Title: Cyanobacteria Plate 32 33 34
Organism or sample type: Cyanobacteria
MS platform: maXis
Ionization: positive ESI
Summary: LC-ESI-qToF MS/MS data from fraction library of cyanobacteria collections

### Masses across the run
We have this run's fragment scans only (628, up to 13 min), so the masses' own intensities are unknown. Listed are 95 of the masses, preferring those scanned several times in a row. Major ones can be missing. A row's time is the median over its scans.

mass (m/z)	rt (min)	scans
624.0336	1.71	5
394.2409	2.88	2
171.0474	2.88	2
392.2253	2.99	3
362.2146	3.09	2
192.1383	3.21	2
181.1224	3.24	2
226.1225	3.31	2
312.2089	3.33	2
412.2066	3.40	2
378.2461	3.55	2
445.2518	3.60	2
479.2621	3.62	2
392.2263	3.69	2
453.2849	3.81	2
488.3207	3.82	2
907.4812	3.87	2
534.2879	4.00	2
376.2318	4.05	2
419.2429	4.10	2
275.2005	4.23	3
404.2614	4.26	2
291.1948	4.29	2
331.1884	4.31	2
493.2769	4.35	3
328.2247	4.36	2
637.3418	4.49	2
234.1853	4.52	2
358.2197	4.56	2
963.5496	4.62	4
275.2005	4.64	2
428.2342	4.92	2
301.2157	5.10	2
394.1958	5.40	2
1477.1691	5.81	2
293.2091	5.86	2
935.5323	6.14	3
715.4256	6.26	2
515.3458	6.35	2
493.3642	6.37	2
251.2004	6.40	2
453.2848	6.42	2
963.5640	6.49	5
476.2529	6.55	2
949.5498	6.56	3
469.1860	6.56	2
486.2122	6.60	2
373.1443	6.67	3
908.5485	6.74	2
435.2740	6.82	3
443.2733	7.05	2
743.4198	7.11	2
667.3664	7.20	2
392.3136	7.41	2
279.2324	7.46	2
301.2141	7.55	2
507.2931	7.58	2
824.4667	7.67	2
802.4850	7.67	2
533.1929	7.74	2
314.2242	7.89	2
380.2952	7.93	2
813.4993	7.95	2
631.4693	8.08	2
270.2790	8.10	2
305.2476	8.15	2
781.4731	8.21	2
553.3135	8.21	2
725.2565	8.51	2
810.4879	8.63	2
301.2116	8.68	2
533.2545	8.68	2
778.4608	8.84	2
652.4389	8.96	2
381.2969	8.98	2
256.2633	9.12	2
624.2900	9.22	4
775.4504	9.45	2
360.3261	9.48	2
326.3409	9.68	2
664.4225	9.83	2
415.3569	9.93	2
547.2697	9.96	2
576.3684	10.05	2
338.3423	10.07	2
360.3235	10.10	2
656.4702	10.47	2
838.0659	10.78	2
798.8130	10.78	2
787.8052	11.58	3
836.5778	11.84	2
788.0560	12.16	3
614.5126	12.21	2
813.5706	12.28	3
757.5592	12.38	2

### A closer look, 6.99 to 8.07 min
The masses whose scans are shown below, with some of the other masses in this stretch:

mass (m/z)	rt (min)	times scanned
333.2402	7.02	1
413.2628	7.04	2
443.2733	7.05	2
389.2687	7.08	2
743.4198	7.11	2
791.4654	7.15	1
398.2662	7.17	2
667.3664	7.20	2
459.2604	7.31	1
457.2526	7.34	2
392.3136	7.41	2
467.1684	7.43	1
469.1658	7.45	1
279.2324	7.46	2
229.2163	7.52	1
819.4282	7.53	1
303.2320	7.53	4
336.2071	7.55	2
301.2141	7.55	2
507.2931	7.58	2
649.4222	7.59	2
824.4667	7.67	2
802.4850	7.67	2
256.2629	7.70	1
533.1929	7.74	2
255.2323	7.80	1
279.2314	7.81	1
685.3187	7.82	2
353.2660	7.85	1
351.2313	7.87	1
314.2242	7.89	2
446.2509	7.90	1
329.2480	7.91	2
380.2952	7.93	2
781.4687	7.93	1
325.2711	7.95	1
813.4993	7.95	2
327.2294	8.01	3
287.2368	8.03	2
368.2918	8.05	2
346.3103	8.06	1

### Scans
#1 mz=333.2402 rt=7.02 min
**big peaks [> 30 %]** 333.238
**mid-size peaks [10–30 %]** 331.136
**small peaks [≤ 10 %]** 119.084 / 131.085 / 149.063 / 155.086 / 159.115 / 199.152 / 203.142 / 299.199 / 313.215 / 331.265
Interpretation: Tentative composition C19H34NaO3+.

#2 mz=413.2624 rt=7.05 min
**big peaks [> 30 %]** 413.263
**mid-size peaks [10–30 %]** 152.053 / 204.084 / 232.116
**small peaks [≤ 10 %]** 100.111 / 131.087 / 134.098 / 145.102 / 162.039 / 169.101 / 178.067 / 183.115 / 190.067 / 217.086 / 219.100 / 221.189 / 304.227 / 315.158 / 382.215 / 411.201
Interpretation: Fragments with one fitting formula: 169.101 C13H13+, 145.102 C11H13+, 100.111 C6H14N+. Formula: undetermined. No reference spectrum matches.

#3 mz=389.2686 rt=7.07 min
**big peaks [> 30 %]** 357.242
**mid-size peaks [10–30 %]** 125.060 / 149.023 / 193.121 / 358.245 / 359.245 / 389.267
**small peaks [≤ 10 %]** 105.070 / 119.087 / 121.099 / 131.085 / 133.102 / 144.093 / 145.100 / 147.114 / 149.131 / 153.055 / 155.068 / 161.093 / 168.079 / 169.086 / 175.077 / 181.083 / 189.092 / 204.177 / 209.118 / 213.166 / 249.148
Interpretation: Likely formula C24H36O4 ([M+H]+, ion C24H37O4+).
Peak formulas, by exact mass:
- 389.267 precursor
- 357.242 C23H33O3+ loss of CH4O
- 249.148 C15H21O3+
- 209.118 C12H17O3+
- 193.121 C12H17O2+
- 189.092 C12H13O2+
- 169.086 C9H13O3+
- 153.055 C8H9O3+
- 149.131 C11H17+
- 149.023 C8H5O3+
- 145.100 C11H13+
- 133.102 C10H13+
- 131.085 C10H11+
- 125.060 C7H9O2+
- 105.070 C8H9+

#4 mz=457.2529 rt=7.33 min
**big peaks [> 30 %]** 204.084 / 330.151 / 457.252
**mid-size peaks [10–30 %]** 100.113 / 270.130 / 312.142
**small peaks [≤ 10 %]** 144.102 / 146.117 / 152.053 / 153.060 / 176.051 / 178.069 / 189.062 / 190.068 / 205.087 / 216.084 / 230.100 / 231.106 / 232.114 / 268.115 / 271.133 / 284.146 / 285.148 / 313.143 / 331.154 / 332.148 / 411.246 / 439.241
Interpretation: Neutral losses: H2O to 439.241. Tentative formulas, best first: C26H37N2O3S+ 0.76. Top candidate: [M+H]+ of C26H36N2O3S. Assuming C26H37N2O3S+: assigned ions: 439.241 C26H35N2O2S+, 411.246 C25H35N2OS+, 330.151 C19H24NO2S+, 312.142 C19H22NOS+, 284.146 C18H22NS+, 270.130 C17H20NS+, 268.115 C17H18NS+, 232.114 C17H14N+, 231.106 C11H19O3S+, 230.100 C14H16NS+, 216.084 C13H14NS+, 204.084 C12H14NS+, 190.068 C11H12NS+, 178.069 C10H12NS+, 152.053 C8H10NS+, 146.117 C7H16NO2+, 144.102 C7H14NO2+, 100.113 C6H14N+. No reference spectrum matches.

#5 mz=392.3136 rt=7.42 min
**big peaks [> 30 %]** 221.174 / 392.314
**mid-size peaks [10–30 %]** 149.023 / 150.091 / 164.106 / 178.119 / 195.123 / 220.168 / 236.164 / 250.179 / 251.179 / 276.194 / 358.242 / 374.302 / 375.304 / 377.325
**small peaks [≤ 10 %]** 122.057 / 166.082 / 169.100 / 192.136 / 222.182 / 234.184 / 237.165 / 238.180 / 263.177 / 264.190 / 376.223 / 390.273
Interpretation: Tentative composition C24H42NO3+. A better scan would help confirm this.

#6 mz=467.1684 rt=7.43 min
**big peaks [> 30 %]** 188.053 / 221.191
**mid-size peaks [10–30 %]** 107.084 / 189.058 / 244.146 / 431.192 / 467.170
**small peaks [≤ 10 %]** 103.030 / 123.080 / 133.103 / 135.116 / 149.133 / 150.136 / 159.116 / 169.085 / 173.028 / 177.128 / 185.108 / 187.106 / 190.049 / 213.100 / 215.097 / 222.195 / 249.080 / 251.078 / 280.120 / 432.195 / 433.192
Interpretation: Neutral losses: HCl to 431.192. Fragments with one fitting formula: 159.116 C12H15+, 149.133 C11H17+. Formula: undetermined. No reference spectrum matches.

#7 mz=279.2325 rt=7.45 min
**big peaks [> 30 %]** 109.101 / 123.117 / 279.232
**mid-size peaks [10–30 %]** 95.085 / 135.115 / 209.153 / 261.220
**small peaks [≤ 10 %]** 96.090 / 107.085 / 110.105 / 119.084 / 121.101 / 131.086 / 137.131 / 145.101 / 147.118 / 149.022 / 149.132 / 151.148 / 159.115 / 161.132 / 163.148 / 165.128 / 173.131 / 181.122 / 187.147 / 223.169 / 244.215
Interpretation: Ion formula C18H31O2+; adduct and structure open.
Peak formulas, by exact mass:
- 279.232 precursor
- 261.220 C18H29O+ loss of H2O
- 223.169 C14H23O2+ loss of C4H8
- 209.153 C13H21O2+ loss of C5H10
- 181.122 C11H17O2+ loss of C7H14
- 165.128 C11H17O+
- 163.148 C12H19+
- 161.132 C12H17+
- 151.148 C11H19+
- 149.132 C11H17+
- 145.101 C11H13+
- 137.131 C10H17+
- 131.086 C10H11+
- 123.117 C9H15+
- 121.101 C9H13+
- 119.084 C9H11+
- 109.101 C8H13+
- 107.085 C8H11+
- 95.085 C7H11+

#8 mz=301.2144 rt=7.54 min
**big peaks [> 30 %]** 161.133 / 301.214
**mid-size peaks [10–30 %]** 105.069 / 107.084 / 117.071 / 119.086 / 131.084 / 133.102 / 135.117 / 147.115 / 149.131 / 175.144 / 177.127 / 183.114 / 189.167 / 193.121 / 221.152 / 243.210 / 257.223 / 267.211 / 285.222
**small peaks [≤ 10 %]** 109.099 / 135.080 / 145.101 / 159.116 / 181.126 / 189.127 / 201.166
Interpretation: Tentative composition C18H30NaO2+. A better scan would help confirm this.
Peak formulas, by exact mass:
- 301.214 precursor
- 243.210 C18H27+
- 221.152 C12H22NaO2+ loss of C6H8
- 193.121 C10H18NaO2+
- 189.127 C13H17O+
- 177.127 C12H17O+
- 161.133 C12H17+
- 159.116 C12H15+
- 149.131 C11H17+
- 145.101 C11H13+
- 135.117 C10H15+
- 135.080 C9H11O+
- 133.102 C10H13+
- 131.084 C10H11+
- 119.086 C9H11+
- 117.071 C9H9+
- 107.084 C8H11+
- 105.069 C8H9+

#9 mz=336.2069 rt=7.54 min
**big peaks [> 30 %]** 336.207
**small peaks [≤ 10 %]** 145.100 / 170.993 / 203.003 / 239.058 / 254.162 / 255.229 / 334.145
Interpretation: Tentative composition C21H26N3O+. A better scan would help confirm this.

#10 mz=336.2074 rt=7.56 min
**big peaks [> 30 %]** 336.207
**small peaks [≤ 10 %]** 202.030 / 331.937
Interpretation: Tentative composition C21H26N3O+. A better scan would help confirm this.

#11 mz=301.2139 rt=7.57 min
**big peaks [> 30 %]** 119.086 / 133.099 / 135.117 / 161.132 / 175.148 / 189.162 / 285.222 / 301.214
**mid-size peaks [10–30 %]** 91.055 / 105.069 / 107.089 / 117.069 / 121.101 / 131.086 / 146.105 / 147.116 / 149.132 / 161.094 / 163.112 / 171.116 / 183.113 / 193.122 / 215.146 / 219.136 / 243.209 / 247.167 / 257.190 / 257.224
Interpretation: Likely formula C18H30O2 ([M+Na]+, ion C18H30NaO2+).
Peak formulas, by exact mass:
- 301.214 precursor
- 219.136 C12H20NaO2+ loss of C6H10
- 193.122 C12H17O2+
- 175.148 C13H19+
- 163.112 C11H15O+
- 161.132 C12H17+
- 161.094 C9H14NaO+
- 149.132 C11H17+
- 147.116 C11H15+
- 135.117 C10H15+
- 131.086 C10H11+
- 121.101 C9H13+
- 119.086 C9H11+
- 117.069 C9H9+
- 105.069 C8H9+
- 91.055 C7H7+

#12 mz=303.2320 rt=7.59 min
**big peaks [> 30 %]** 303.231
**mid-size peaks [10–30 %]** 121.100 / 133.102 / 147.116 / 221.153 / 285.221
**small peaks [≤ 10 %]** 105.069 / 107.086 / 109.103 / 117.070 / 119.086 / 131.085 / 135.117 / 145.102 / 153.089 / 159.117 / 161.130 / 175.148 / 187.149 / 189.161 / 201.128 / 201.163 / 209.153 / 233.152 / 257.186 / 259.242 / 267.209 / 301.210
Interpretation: Ion formula C20H31O2+; adduct and structure open.
Peak formulas, by exact mass:
- 303.231 precursor
- 285.221 C20H29O+ loss of H2O
- 267.209 C20H27+ loss of 2 H2O
- 259.242 C19H31+ loss of CO2
- 233.152 C15H21O2+ loss of C5H10
- 221.153 C14H21O2+ loss of C6H10
- 209.153 C13H21O2+ loss of C7H10
- 201.163 C15H21+
- 201.128 C14H17O+
- 175.148 C13H19+
- 159.117 C12H15+
- 147.116 C11H15+
- 145.102 C11H13+
- 135.117 C10H15+
- 133.102 C10H13+
- 131.085 C10H11+
- 121.100 C9H13+
- 119.086 C9H11+
- 117.070 C9H9+
- 107.086 C8H11+
- 105.069 C8H9+

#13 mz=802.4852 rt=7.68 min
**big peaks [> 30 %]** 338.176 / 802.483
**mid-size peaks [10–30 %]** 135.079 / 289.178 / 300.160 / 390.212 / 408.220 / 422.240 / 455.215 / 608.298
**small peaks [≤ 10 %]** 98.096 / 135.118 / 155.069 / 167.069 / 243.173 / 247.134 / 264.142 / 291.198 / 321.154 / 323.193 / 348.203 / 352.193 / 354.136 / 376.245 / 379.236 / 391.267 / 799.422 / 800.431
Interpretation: Fragments with one fitting formula: 135.118 C10H15+, 98.096 C6H12N+. Formula: undetermined. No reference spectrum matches.

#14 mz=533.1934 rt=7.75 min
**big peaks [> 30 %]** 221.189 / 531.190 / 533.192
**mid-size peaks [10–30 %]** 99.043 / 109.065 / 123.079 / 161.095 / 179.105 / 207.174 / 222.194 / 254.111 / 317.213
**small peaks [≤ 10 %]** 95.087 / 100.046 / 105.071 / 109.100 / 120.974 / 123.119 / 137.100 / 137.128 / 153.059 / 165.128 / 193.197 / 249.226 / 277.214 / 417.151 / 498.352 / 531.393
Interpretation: Fragments with one fitting formula: 165.128 C11H17O+, 109.100 C8H13+, 95.087 C7H11+. Formula: undetermined. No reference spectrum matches.

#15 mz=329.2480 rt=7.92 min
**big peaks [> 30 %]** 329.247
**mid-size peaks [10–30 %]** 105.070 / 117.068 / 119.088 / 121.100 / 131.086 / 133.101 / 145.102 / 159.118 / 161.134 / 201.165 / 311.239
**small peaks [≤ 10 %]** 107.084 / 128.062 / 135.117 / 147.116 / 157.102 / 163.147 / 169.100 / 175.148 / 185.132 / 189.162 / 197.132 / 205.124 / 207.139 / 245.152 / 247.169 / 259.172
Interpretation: Ion formula C22H33O2+; adduct and structure open. Class: Fatty Acyls.
Peak formulas, by exact mass:
- 329.247 precursor
- 247.169 C16H23O2+ loss of C6H10
- 245.152 C16H21O2+ loss of C6H12
- 207.139 C13H19O2+
- 201.165 C15H21+
- 197.132 C15H17+
- 185.132 C14H17+
- 175.148 C13H19+
- 169.100 C13H13+
- 163.147 C12H19+
- 159.118 C12H15+
- 157.102 C12H13+
- 145.102 C11H13+
- 135.117 C10H15+
- 133.101 C10H13+
- 131.086 C10H11+
- 128.062 C10H8+•
- 121.100 C9H13+
- 107.084 C8H11+
- 105.070 C8H9+

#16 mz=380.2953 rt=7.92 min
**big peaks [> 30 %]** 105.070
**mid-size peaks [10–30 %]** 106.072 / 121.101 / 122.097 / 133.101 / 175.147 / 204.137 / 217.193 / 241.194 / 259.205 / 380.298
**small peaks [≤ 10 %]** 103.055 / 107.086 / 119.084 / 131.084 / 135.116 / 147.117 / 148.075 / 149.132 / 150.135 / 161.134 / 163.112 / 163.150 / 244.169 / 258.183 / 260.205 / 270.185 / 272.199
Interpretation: Tentatively the lipid FA 18:4 amide of phenethylamine (C26H37NO, [M+H]+).
Peak formulas, by exact mass:
- 272.199 C18H26NO+
- 270.185 C18H24NO+
- 259.205 C18H27O+
- 244.169 C16H22NO+
- 241.194 C18H25+
- 204.137 C13H18NO+
- 175.147 C13H19+
- 163.112 C11H15O+
- 149.132 C11H17+
- 148.075 C9H10NO+
- 147.117 C11H15+
- 135.116 C10H15+
- 133.101 C10H13+
- 122.097 C8H12N+
- 121.101 C9H13+
- 107.086 C8H11+
- 105.070 C8H9+
- 103.055 C8H7+

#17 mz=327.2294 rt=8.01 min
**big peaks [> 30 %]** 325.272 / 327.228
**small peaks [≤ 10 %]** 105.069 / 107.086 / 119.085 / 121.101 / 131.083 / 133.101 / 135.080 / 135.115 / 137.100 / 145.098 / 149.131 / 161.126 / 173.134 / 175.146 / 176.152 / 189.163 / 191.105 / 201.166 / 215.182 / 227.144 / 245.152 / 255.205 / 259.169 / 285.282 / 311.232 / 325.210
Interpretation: Tentative composition C20H32NaO2+.

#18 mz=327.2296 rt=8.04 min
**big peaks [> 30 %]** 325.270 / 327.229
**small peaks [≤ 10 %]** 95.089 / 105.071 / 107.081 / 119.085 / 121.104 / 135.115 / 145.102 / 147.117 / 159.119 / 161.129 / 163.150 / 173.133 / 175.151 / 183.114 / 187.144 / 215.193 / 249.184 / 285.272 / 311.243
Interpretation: Tentative composition C20H32NaO2+.

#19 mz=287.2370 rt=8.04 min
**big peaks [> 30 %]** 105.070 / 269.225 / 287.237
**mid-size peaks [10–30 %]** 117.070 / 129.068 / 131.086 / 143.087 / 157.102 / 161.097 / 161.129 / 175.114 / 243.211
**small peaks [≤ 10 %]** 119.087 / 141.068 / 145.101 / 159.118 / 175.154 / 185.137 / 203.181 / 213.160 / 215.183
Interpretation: Likely the lipid FA 20:4 (C20H32O2, [M+H-H2O]+). A better scan would help confirm this.
Peak formulas, by exact mass:
- 287.237 precursor
- 269.225 C20H29+ loss of H2O
- 243.211 C18H27+ loss of C2H4O
- 161.097 C11H13O+
- 157.102 C12H13+
- 145.101 C11H13+
- 131.086 C10H11+
- 117.070 C9H9+
- 105.070 C8H9+

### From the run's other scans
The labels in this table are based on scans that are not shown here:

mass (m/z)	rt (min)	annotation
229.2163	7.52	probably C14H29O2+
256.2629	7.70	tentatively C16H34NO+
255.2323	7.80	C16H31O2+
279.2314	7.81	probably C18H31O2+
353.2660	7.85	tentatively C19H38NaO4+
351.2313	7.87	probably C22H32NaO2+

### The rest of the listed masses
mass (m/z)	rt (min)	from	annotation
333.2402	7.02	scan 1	tentatively C19H34NaO3+
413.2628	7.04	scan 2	unknown
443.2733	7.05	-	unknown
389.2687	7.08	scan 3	probably C24H36O4 [M+H]+
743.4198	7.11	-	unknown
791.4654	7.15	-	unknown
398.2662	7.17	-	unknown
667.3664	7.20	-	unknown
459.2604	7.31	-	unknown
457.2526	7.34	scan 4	unknown
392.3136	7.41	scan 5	tentatively C24H42NO3+
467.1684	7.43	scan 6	unknown
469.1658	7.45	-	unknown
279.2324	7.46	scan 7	C18H31O2+
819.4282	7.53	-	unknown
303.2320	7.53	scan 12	C20H31O2+
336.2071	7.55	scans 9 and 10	tentatively C21H26N3O+
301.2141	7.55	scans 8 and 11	probably C18H30O2 [M+Na]+
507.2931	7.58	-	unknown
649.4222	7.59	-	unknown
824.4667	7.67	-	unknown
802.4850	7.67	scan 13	unknown
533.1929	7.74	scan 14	unknown
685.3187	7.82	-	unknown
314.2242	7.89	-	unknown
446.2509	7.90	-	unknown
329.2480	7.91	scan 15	C22H33O2+
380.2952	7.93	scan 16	tentatively FA 18:4 amide of phenethylamine, C26H37NO [M+H]+
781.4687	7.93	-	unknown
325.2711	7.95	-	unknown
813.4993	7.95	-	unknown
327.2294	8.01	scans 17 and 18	tentatively C20H32NaO2+
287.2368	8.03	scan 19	likely FA 20:4, C20H32O2 [M+H-H2O]+
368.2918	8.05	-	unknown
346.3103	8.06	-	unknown